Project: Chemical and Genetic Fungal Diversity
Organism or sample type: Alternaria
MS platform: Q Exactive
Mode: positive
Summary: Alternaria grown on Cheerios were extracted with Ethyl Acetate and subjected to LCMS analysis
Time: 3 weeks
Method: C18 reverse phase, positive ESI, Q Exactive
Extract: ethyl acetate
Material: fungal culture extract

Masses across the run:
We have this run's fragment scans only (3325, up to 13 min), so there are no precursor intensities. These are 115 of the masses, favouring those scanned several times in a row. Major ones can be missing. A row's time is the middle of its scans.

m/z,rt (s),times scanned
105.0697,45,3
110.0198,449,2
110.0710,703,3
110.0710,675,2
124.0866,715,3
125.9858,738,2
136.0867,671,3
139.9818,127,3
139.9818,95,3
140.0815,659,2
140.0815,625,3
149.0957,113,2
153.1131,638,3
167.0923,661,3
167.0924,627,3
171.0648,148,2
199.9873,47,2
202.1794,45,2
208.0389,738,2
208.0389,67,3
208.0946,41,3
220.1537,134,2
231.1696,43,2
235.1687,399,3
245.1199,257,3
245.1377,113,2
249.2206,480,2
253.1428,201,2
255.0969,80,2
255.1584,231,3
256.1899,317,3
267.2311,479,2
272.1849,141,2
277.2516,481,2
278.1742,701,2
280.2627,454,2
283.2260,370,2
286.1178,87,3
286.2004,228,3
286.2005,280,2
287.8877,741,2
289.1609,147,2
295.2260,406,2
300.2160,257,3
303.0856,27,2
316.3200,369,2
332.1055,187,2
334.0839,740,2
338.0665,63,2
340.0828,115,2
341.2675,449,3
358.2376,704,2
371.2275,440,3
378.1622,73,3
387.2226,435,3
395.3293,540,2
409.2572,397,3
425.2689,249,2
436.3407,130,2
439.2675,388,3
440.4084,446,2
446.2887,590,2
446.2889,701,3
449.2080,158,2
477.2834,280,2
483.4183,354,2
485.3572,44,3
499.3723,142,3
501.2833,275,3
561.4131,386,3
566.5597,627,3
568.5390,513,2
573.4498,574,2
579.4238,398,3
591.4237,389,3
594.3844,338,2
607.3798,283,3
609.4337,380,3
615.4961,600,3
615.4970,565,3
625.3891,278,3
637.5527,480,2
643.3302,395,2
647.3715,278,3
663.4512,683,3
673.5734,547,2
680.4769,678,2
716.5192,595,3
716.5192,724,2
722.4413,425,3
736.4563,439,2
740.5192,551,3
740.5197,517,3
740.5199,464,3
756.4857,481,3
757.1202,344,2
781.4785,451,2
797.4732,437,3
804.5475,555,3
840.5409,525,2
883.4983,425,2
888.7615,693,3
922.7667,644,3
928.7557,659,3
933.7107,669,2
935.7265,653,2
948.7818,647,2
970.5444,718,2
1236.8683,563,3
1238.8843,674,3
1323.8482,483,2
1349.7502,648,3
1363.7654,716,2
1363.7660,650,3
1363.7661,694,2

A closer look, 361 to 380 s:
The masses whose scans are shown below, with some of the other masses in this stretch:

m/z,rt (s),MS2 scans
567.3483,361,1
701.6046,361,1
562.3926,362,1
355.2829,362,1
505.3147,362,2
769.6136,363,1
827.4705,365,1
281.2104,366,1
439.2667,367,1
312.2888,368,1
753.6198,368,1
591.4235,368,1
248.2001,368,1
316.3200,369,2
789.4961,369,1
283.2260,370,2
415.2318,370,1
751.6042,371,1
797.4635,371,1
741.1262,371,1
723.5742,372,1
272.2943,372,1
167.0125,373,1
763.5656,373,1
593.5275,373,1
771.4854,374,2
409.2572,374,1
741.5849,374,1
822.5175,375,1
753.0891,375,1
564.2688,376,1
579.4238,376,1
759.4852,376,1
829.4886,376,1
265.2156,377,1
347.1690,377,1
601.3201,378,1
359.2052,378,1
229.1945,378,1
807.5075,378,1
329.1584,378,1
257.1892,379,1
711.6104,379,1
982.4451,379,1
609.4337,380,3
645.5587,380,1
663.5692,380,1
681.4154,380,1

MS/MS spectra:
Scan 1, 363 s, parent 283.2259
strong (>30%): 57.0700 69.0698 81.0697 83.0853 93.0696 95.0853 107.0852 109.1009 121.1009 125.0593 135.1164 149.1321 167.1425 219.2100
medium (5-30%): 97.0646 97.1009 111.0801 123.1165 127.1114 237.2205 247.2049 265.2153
Ion formula C17H31O3+; adduct and structure open. Confidence 0.98.
Fragment ions: 57.0700: C4H9+; 69.0698: C5H9+; 81.0697: C6H9+; 83.0853: C6H11+; 93.0696: C7H9+ loss of C10H22O3; 95.0853: C7H11+ loss of C10H20O3; 97.0646: C6H9O+ loss of C11H22O2; 97.1009: C7H13+ loss of C10H18O3; 107.0852: C8H11+ loss of C9H20O3; 109.1009: C8H13+ loss of C9H18O3; 111.0801: C7H11O+ loss of C10H20O2; 123.1165: C9H15+ loss of C8H16O3; 125.0593: C7H9O2+ loss of C10H22O; 127.1114: C8H15O+ loss of C9H16O2; 135.1164: C10H15+ loss of C7H16O3; 149.1321: C11H17+ loss of C6H14O3; 167.1425: C11H19O+ loss of C6H12O2; 219.2100: C16H27+ loss of CH2O2 + H2O; 237.2205: C16H29O+ loss of CH2O2; 247.2049: C17H27O+ loss of 2 H2O; 265.2153: C17H29O2+ loss of H2O

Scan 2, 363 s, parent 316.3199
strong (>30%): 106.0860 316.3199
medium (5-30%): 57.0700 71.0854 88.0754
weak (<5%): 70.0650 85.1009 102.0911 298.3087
Ion formula C19H42NO2+; adduct and structure open. Confidence 1.00.
Fragment ions: 57.0700: C4H9+; 71.0854: C5H11+; 85.1009: C6H13+; 316.3199: C19H42NO2+ precursor

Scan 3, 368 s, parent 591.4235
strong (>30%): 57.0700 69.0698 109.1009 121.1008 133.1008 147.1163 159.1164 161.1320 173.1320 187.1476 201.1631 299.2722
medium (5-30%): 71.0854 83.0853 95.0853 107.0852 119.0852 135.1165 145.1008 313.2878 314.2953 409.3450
Ion formula C35H59O7+; adduct and structure open. Confidence 0.95. Likely class: Steroids and steroid derivatives.
Fragment ions: 57.0700: C4H9+; 69.0698: C5H9+; 71.0854: C5H11+; 83.0853: C6H11+; 95.0853: C7H11+; 107.0852: C8H11+; 109.1009: C8H13+; 119.0852: C9H11+; 133.1008: C10H13+; 135.1165: C10H15+; 145.1008: C11H13+; 147.1163: C11H15+; 159.1164: C12H15+; 161.1320: C12H17+; 173.1320: C13H17+; 187.1476: C14H19+; 201.1631: C15H21+; 299.2722: C22H35+; 313.2878: C23H37+; 314.2953: C23H38+•; 409.3450: C29H45O+ loss of C6H14O6

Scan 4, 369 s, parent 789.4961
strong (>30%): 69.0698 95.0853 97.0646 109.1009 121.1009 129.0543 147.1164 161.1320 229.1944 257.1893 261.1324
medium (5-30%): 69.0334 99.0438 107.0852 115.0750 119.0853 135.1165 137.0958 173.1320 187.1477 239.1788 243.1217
Ion formula probably C41H73O14+. Confidence 0.59.
Fragment ions: 69.0334: C4H5O+; 69.0698: C5H9+; 95.0853: C7H11+; 97.0646: C6H9O+; 99.0438: C5H7O2+; 107.0852: C8H11+; 109.1009: C8H13+; 115.0750: C6H11O2+; 119.0853: C9H11+; 129.0543: C6H9O3+; 135.1165: C10H15+; 137.0958: C9H13O+; 147.1164: C11H15+; 161.1320: C12H17+; 173.1320: C13H17+; 187.1477: C14H19+; 229.1944: C17H25+; 239.1788: C18H23+; 243.1217: C12H19O5+; 257.1893: C18H25O+; 261.1324: C12H21O6+

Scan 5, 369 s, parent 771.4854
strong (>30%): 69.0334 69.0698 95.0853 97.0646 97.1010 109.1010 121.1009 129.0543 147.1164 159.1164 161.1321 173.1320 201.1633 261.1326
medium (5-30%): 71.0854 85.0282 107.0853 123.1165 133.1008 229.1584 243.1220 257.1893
Fragments with one fitting formula: 173.1320 C13H17+, 161.1321 C12H17+, 159.1164 C12H15+, 147.1164 C11H15+, 133.1008 C10H13+, 129.0543 C6H9O3+, 123.1165 C9H15+, 109.1010 C8H13+, 107.0853 C8H11+, 97.1010 C7H13+, 97.0646 C6H9O+, 95.0853 C7H11+, 85.0282 C4H5O2+, 71.0854 C5H11+, 69.0698 C5H9+, 69.0334 C4H5O+. Formula: undetermined. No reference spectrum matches.

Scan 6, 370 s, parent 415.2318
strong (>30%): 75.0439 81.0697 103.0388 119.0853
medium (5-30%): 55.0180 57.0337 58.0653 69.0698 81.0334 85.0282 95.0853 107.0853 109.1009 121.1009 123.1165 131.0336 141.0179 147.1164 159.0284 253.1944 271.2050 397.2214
Ion formula probably C21H35O8+. Confidence 0.78.
Fragment ions: 55.0180: C3H3O+; 57.0337: C3H5O+; 69.0698: C5H9+; 75.0439: C3H7O2+; 81.0334: C5H5O+; 81.0697: C6H9+; 85.0282: C4H5O2+; 95.0853: C7H11+; 103.0388: C4H7O3+; 107.0853: C8H11+; 109.1009: C8H13+; 119.0853: C9H11+; 123.1165: C9H15+; 131.0336: C5H7O4+; 141.0179: C6H5O4+; 147.1164: C11H15+; 159.0284: C6H7O5+; 253.1944: C19H25+; 271.2050: C19H27O+; 397.2214: C21H33O7+ loss of H2O

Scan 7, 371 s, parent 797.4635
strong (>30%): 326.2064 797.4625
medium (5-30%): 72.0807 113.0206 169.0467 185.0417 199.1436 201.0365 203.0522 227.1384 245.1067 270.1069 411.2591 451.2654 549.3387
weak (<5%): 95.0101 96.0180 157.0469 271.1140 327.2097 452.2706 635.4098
Precursor loses C6H10O5 to 635.4098. Fragments with one fitting formula: 72.0807 C4H10N+. Formula: undetermined. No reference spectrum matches.

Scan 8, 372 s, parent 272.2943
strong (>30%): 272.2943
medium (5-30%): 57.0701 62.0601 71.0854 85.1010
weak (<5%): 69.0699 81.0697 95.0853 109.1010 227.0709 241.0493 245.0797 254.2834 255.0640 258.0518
Ion C17H38NO+, likely [M+H]+ of C17H37NO; structure open. Confidence 0.98.
Fragment ions: 57.0701: C4H9+; 62.0601: C2H8NO+; 71.0854: C5H11+; 85.1010: C6H13+ loss of C11H25NO; 272.2943: C17H38NO+ precursor
Possible structures for C17H37NO [M+H]+ (probability): 0.12 CCCCCCCCCCCCCC(C)NCCO (in silico); 0.10 2-pentadecoxyethanamine, CCCCCCCCCCCCCCCOCCN; 0.78 other

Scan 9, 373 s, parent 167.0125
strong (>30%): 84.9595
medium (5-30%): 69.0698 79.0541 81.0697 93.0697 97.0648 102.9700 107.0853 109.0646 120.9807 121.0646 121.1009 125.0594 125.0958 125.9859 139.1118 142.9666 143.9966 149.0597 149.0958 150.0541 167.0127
Likely calcium adduct ion: CaC5H7N2O2+. A better scan would help confirm this. Confidence 0.84.

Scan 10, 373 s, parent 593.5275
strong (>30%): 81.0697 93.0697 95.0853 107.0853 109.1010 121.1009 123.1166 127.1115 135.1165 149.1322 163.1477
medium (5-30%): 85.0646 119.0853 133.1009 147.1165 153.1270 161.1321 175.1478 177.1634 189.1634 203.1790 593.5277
Ion formula probably C41H69O2+. Confidence 0.53.
Fragment ions: 81.0697: C6H9+; 85.0646: C5H9O+; 93.0697: C7H9+; 95.0853: C7H11+; 107.0853: C8H11+; 109.1010: C8H13+; 119.0853: C9H11+; 123.1166: C9H15+; 127.1115: C8H15O+; 133.1009: C10H13+; 135.1165: C10H15+; 147.1165: C11H15+; 149.1322: C11H17+; 153.1270: C10H17O+; 161.1321: C12H17+; 163.1477: C12H19+; 175.1478: C13H19+; 177.1634: C13H21+; 189.1634: C14H21+; 203.1790: C15H23+; 593.5277: C41H69O2+ precursor

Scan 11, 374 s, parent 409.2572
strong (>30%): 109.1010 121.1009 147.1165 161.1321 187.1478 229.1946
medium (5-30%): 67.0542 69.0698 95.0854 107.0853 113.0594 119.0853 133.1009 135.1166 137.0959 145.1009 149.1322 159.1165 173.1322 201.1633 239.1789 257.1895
Ion C23H37O6+, likely [M+H]+ of C23H36O6; structure open. Confidence 0.97.
Fragment ions: 67.0542: C5H7+; 69.0698: C5H9+; 95.0854: C7H11+; 107.0853: C8H11+; 109.1010: C8H13+; 113.0594: C6H9O2+; 119.0853: C9H11+; 133.1009: C10H13+; 135.1166: C10H15+; 137.0959: C9H13O+; 145.1009: C11H13+; 147.1165: C11H15+; 149.1322: C11H17+; 159.1165: C12H15+; 161.1321: C12H17+; 173.1322: C13H17+; 187.1478: C14H19+; 201.1633: C15H21+; 229.1946: C17H25+ loss of C6H12O6; 257.1895: C18H25O+ loss of C5H12O5

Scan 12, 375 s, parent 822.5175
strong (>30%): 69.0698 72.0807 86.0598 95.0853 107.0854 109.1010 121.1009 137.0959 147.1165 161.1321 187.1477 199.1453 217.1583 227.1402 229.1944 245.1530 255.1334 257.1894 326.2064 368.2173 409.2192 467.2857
Ion formula probably C41H76NO15+. Another ion of the same compound would help confirm this. Confidence 0.74.
Fragment ions: 69.0698: C5H9+; 95.0853: C7H11+; 107.0854: C8H11+; 109.1010: C8H13+; 137.0959: C9H13O+; 147.1165: C11H15+; 161.1321: C12H17+; 187.1477: C14H19+; 217.1583: C15H21O+; 229.1944: C17H25+; 245.1530: C16H21O2+; 257.1894: C18H25O+; 368.2173: C20H32O6+•; 467.2857: C25H41NO7+•

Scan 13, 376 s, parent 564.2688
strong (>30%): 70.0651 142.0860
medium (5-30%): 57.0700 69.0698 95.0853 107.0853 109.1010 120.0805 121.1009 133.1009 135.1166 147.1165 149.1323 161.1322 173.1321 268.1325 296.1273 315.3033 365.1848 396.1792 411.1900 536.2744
Ion C31H38N3O7+, likely [M+H]+ of C31H37N3O7; structure open. A better scan would help confirm this. Confidence 0.88.
Fragment ions: 57.0700: C4H9+; 69.0698: C5H9+; 70.0651: C4H8N+; 95.0853: C7H11+; 107.0853: C8H11+; 109.1010: C8H13+; 120.0805: C8H10N+; 133.1009: C10H13+; 135.1166: C10H15+; 142.0860: C7H12NO2+; 147.1165: C11H15+; 149.1323: C11H17+; 161.1322: C12H17+; 173.1321: C13H17+; 268.1325: C17H18NO2+; 296.1273: C18H18NO3+; 365.1848: C22H25N2O3+ loss of C9H13NO4; 396.1792: C23H26NO5+ loss of C8H12N2O2; 411.1900: C23H27N2O5+ loss of C8H11NO2; 536.2744: C30H38N3O6+ loss of CO
Possible structures for C31H37N3O7 [M+H]+ (probability): 0.14 CC1NC(=O)C(C(C)C)OC(=O)C(Cc2ccccc2)NC(=O)C(Cc2ccccc2)OC(=O)C2CCCN2C1=O (in silico); 0.86 other

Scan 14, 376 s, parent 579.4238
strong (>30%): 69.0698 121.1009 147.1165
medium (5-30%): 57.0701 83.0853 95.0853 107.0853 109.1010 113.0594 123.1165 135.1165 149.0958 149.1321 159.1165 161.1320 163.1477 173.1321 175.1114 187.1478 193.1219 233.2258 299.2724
Ion C34H59O7+, likely [M+H]+ of C34H58O7; structure open. Confidence 0.75.
Fragment ions: 57.0701: C4H9+; 69.0698: C5H9+; 83.0853: C6H11+; 95.0853: C7H11+; 107.0853: C8H11+; 109.1010: C8H13+; 113.0594: C6H9O2+; 123.1165: C9H15+; 135.1165: C10H15+; 147.1165: C11H15+; 149.0958: C10H13O+; 149.1321: C11H17+; 159.1165: C12H15+; 161.1320: C12H17+; 163.1477: C12H19+; 173.1321: C13H17+; 175.1114: C12H15O+; 187.1478: C14H19+; 193.1219: C12H17O2+; 233.2258: C17H29+; 299.2724: C22H35+

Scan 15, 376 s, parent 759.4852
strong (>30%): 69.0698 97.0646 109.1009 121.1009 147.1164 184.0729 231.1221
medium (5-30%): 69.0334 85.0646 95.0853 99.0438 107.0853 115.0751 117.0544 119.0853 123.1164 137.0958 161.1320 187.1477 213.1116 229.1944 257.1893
Fragments with one fitting formula: 161.1320 C12H17+, 147.1164 C11H15+, 137.0958 C9H13O+, 123.1164 C9H15+, 119.0853 C9H11+, 117.0544 C5H9O3+, 115.0751 C6H11O2+, 109.1009 C8H13+, 107.0853 C8H11+, 99.0438 C5H7O2+, 97.0646 C6H9O+, 95.0853 C7H11+, 85.0646 C5H9O+, 69.0698 C5H9+, 69.0334 C4H5O+. Tentative formulas, best first: C40H71O13+, score 0.23. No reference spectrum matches.

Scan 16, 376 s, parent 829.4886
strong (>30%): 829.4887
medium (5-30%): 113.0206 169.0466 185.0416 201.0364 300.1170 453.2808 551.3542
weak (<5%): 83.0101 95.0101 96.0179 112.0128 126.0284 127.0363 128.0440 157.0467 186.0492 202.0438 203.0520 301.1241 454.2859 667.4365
Tentatively CCC(C)CC(C)CC(C)C(OC1OC(CO)C(O)C(O)C1O)C(C)C=C(C)C(O)C(C)C=C(C)C(O)C(C)C=C(C)C(=O)OC(CO)C(O)C(O)C(O)CO or a related isomer (C41H74O15, [M+Na]+). Confidence 0.51. Likely class: Prenol lipids.
Fragment ions: 83.0101: C2H4NaO2+; 95.0101: C3H4NaO2+; 113.0206: C3H6NaO3+; 127.0363: C4H8NaO3+; 157.0467: C5H10NaO4+; 169.0466: C6H10NaO4+; 185.0416: C6H10NaO5+; 201.0364: C6H10NaO6+; 203.0520: C6H12NaO6+; 301.1241: C12H22NaO7+; 453.2808: C23H42NaO7+; 551.3542: C29H52NaO8+; 667.4365: C35H64NaO10+ loss of C6H10O5; 829.4887: C41H74NaO15+ precursor

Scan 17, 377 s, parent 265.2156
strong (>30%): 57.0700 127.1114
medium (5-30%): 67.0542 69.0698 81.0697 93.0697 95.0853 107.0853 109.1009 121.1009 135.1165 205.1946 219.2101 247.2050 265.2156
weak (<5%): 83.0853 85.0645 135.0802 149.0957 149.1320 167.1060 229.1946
Ion formula C17H29O2+; adduct and structure open. Confidence 1.00.
Fragment ions: 57.0700: C4H9+; 67.0542: C5H7+ loss of C12H22O2; 69.0698: C5H9+ loss of C12H20O2; 81.0697: C6H9+ loss of C11H20O2; 93.0697: C7H9+ loss of C10H20O2; 95.0853: C7H11+ loss of C10H18O2; 107.0853: C8H11+ loss of C9H18O2; 109.1009: C8H13+ loss of C9H16O2; 127.1114: C8H15O+ loss of C9H14O; 135.1165: C10H15+ loss of C7H14O2; 149.0957: C10H13O+ loss of C7H16O; 149.1320: C11H17+ loss of C6H12O2; 205.1946: C15H25+ loss of C2H4O2; 219.2101: C16H27+ loss of CH2O2; 247.2050: C17H27O+ loss of H2O; 265.2156: C17H29O2+ precursor

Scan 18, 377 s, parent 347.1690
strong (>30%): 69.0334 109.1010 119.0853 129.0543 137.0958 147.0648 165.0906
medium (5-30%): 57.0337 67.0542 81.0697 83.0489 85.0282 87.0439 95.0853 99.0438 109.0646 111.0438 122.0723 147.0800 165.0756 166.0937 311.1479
Ion C16H27O8+, likely [M+H]+ of C16H26O8; structure open. Confidence 0.88.
Fragment ions: 57.0337: C3H5O+; 67.0542: C5H7+; 69.0334: C4H5O+; 81.0697: C6H9+; 83.0489: C5H7O+; 85.0282: C4H5O2+; 87.0439: C4H7O2+; 95.0853: C7H11+; 99.0438: C5H7O2+; 109.0646: C7H9O+; 109.1010: C8H13+; 111.0438: C6H7O2+; 119.0853: C9H11+; 122.0723: C8H10O+•; 129.0543: C6H9O3+; 137.0958: C9H13O+; 147.0648: C6H11O4+; 147.0800: C10H11O+; 165.0756: C6H13O5+ loss of C10H14O3; 165.0906: C10H13O2+ loss of C6H14O6; 311.1479: C16H23O6+ loss of 2 H2O

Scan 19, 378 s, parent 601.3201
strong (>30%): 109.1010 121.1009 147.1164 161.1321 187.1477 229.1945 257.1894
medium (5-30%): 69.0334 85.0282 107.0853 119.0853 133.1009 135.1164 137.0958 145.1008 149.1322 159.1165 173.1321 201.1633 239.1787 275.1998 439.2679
Ion formula C30H49O12+; adduct and structure open. Confidence 0.95.
Fragment ions: 69.0334: C4H5O+; 85.0282: C4H5O2+; 107.0853: C8H11+; 109.1010: C8H13+; 119.0853: C9H11+; 133.1009: C10H13+; 135.1164: C10H15+; 137.0958: C9H13O+; 145.1008: C11H13+; 147.1164: C11H15+; 149.1322: C11H17+; 159.1165: C12H15+; 161.1321: C12H17+; 173.1321: C13H17+; 187.1477: C14H19+; 201.1633: C15H21+; 229.1945: C17H25+; 239.1787: C18H23+; 257.1894: C18H25O+; 275.1998: C18H27O2+; 439.2679: C24H39O7+ loss of C6H10O5

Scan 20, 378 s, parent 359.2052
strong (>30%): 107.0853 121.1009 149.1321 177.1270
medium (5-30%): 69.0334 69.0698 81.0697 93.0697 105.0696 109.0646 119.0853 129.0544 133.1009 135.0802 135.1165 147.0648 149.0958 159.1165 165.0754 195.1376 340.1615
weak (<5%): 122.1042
Ion C18H31O7+, likely [M+H]+ of C18H30O7; structure open. Confidence 0.91.
Fragment ions: 69.0334: C4H5O+; 69.0698: C5H9+; 81.0697: C6H9+; 93.0697: C7H9+; 105.0696: C8H9+; 107.0853: C8H11+; 109.0646: C7H9O+; 119.0853: C9H11+; 129.0544: C6H9O3+; 133.1009: C10H13+; 135.0802: C9H11O+; 135.1165: C10H15+; 147.0648: C6H11O4+; 149.0958: C10H13O+; 149.1321: C11H17+; 159.1165: C12H15+; 165.0754: C6H13O5+ loss of C12H18O2; 177.1270: C12H17O+ loss of C6H14O6; 195.1376: C12H19O2+ loss of C6H12O5

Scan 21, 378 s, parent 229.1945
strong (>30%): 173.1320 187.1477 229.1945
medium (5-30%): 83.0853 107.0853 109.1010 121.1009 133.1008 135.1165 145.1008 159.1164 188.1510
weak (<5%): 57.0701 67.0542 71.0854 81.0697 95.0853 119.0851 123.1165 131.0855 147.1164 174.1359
Ion formula C17H25+; adduct and structure open. Confidence 1.00.
Fragment ions: 57.0701: C4H9+ loss of C13H16; 83.0853: C6H11+ loss of C11H14; 95.0853: C7H11+ loss of C10H14; 107.0853: C8H11+ loss of C9H14; 109.1010: C8H13+ loss of C9H12; 119.0851: C9H11+ loss of C8H14; 133.1008: C10H13+ loss of C7H12; 135.1165: C10H15+ loss of C7H10; 145.1008: C11H13+ loss of C6H12; 147.1164: C11H15+ loss of C6H10; 159.1164: C12H15+ loss of C5H10; 173.1320: C13H17+ loss of C4H8; 187.1477: C14H19+ loss of C3H6; 229.1945: C17H25+ precursor

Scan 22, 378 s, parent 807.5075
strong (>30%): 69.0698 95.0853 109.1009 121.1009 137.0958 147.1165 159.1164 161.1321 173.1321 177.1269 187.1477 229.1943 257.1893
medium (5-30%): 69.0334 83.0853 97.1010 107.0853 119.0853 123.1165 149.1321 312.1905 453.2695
Elutes with scan 16, and the two masses fit one molecule, C41H74O15, as [M+Na]+ there and [M+H]+ here. The ion is then C41H75O15+.
Fragment ions: 69.0334: C4H5O+; 69.0698: C5H9+; 83.0853: C6H11+; 95.0853: C7H11+; 97.1010: C7H13+; 107.0853: C8H11+; 109.1009: C8H13+; 119.0853: C9H11+; 123.1165: C9H15+; 137.0958: C9H13O+; 147.1165: C11H15+; 149.1321: C11H17+; 159.1164: C12H15+; 161.1321: C12H17+; 173.1321: C13H17+; 177.1269: C12H17O+; 187.1477: C14H19+; 229.1943: C17H25+; 257.1893: C18H25O+; 453.2695: C21H41O10+
Possible structures for C41H74O15 [M+H]+ (probability): 0.38 CCC(C)CC(C)CC(C)C(OC1OC(CO)C(O)C(O)C1O)C(C)C=C(C)C(O)C(C)C=C(C)C(O)C(C)C=C(C)C(=O)OCC(O)C(O)C(O)C(O)CO; 0.62 other

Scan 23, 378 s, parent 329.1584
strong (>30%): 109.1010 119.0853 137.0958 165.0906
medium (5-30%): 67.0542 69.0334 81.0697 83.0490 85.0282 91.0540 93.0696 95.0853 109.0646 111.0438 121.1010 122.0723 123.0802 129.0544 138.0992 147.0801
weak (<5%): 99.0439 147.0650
Appears at about the same time as scan 18, and the two masses fit one molecule, C16H26O8, as [M+H]+ there and [M+H-H2O]+ here. So this ion is probably C16H25O7+.
Fragment ions: 67.0542: C5H7+; 69.0334: C4H5O+; 81.0697: C6H9+; 83.0490: C5H7O+; 85.0282: C4H5O2+; 91.0540: C7H7+; 93.0696: C7H9+; 95.0853: C7H11+; 99.0439: C5H7O2+; 109.0646: C7H9O+; 109.1010: C8H13+; 111.0438: C6H7O2+; 119.0853: C9H11+; 123.0802: C8H11O+; 129.0544: C6H9O3+; 137.0958: C9H13O+ loss of C7H12O6; 147.0650: C6H11O4+ loss of C10H14O3; 147.0801: C10H11O+ loss of C6H14O6; 165.0906: C10H13O2+ loss of C6H12O5

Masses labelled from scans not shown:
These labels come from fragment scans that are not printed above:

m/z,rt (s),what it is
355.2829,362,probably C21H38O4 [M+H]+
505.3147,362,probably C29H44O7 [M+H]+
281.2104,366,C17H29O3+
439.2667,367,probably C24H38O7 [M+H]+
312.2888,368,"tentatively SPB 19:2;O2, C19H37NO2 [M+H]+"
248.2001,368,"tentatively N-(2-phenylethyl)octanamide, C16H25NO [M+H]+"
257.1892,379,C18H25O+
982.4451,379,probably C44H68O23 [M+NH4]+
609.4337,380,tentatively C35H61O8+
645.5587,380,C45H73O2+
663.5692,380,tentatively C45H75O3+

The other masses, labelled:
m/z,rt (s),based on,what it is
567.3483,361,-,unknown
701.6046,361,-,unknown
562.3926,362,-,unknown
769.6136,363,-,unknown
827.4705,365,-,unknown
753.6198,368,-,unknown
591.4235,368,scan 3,C35H59O7+
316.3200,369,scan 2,C19H42NO2+
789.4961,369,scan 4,tentatively C41H73O14+
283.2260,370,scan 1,C17H31O3+
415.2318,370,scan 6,tentatively C21H35O8+
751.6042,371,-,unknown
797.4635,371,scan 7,unknown
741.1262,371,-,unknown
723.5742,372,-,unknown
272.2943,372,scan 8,probably C17H37NO [M+H]+
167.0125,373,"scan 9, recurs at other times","probably a calcium adduct ion (perhaps background, or a peak's tail)"
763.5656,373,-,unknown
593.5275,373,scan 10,tentatively C41H69O2+
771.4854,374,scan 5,unknown
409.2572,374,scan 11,probably C23H36O6 [M+H]+
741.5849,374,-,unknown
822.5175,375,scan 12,tentatively C41H76NO15+
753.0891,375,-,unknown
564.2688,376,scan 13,probably C31H37N3O7 [M+H]+
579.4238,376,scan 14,probably C34H58O7 [M+H]+
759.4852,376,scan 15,unknown
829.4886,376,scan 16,"tentatively CCC(C)CC(C)CC(C)C(OC1OC(CO)C(O)C(O)C1O)C(C)C=C(C)C(O)C(C)C=C(C)C(O)C(C)C=C(C)C(=O)OC(CO)C(O)C(O)C(O)CO or an isomer, C41H74O15 [M+Na]+"
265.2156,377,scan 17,C17H29O2+
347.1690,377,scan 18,probably C16H26O8 [M+H]+
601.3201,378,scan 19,C30H49O12+
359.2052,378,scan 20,probably C18H30O7 [M+H]+
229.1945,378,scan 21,C17H25+
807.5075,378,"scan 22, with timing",probably [M+H]+ of the molecule that gives 829.4886 (C41H74O15)
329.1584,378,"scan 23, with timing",probably [M+H-H2O]+ of the molecule that gives 347.1690 (C16H26O8)
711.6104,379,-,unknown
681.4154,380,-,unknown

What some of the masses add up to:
- At 376 s, 2 masses probably come from one molecule, tentatively CCC(C)CC(C)CC(C)C(OC1OC(CO)C(O)C(O)C1O)C(C)C=C(C)C(O)C(C)C=C(C)C(O)C(C)C=C(C)C(=O)OC(CO)C(O)C(O)C(O)CO or an isomer (C41H74O15): 829.4886 [M+Na]+ and 807.5075 [M+H]+.
- At 377 s, 2 masses probably come from one molecule, C16H26O8: 347.1690 [M+H]+ and 329.1584 [M+H-H2O]+.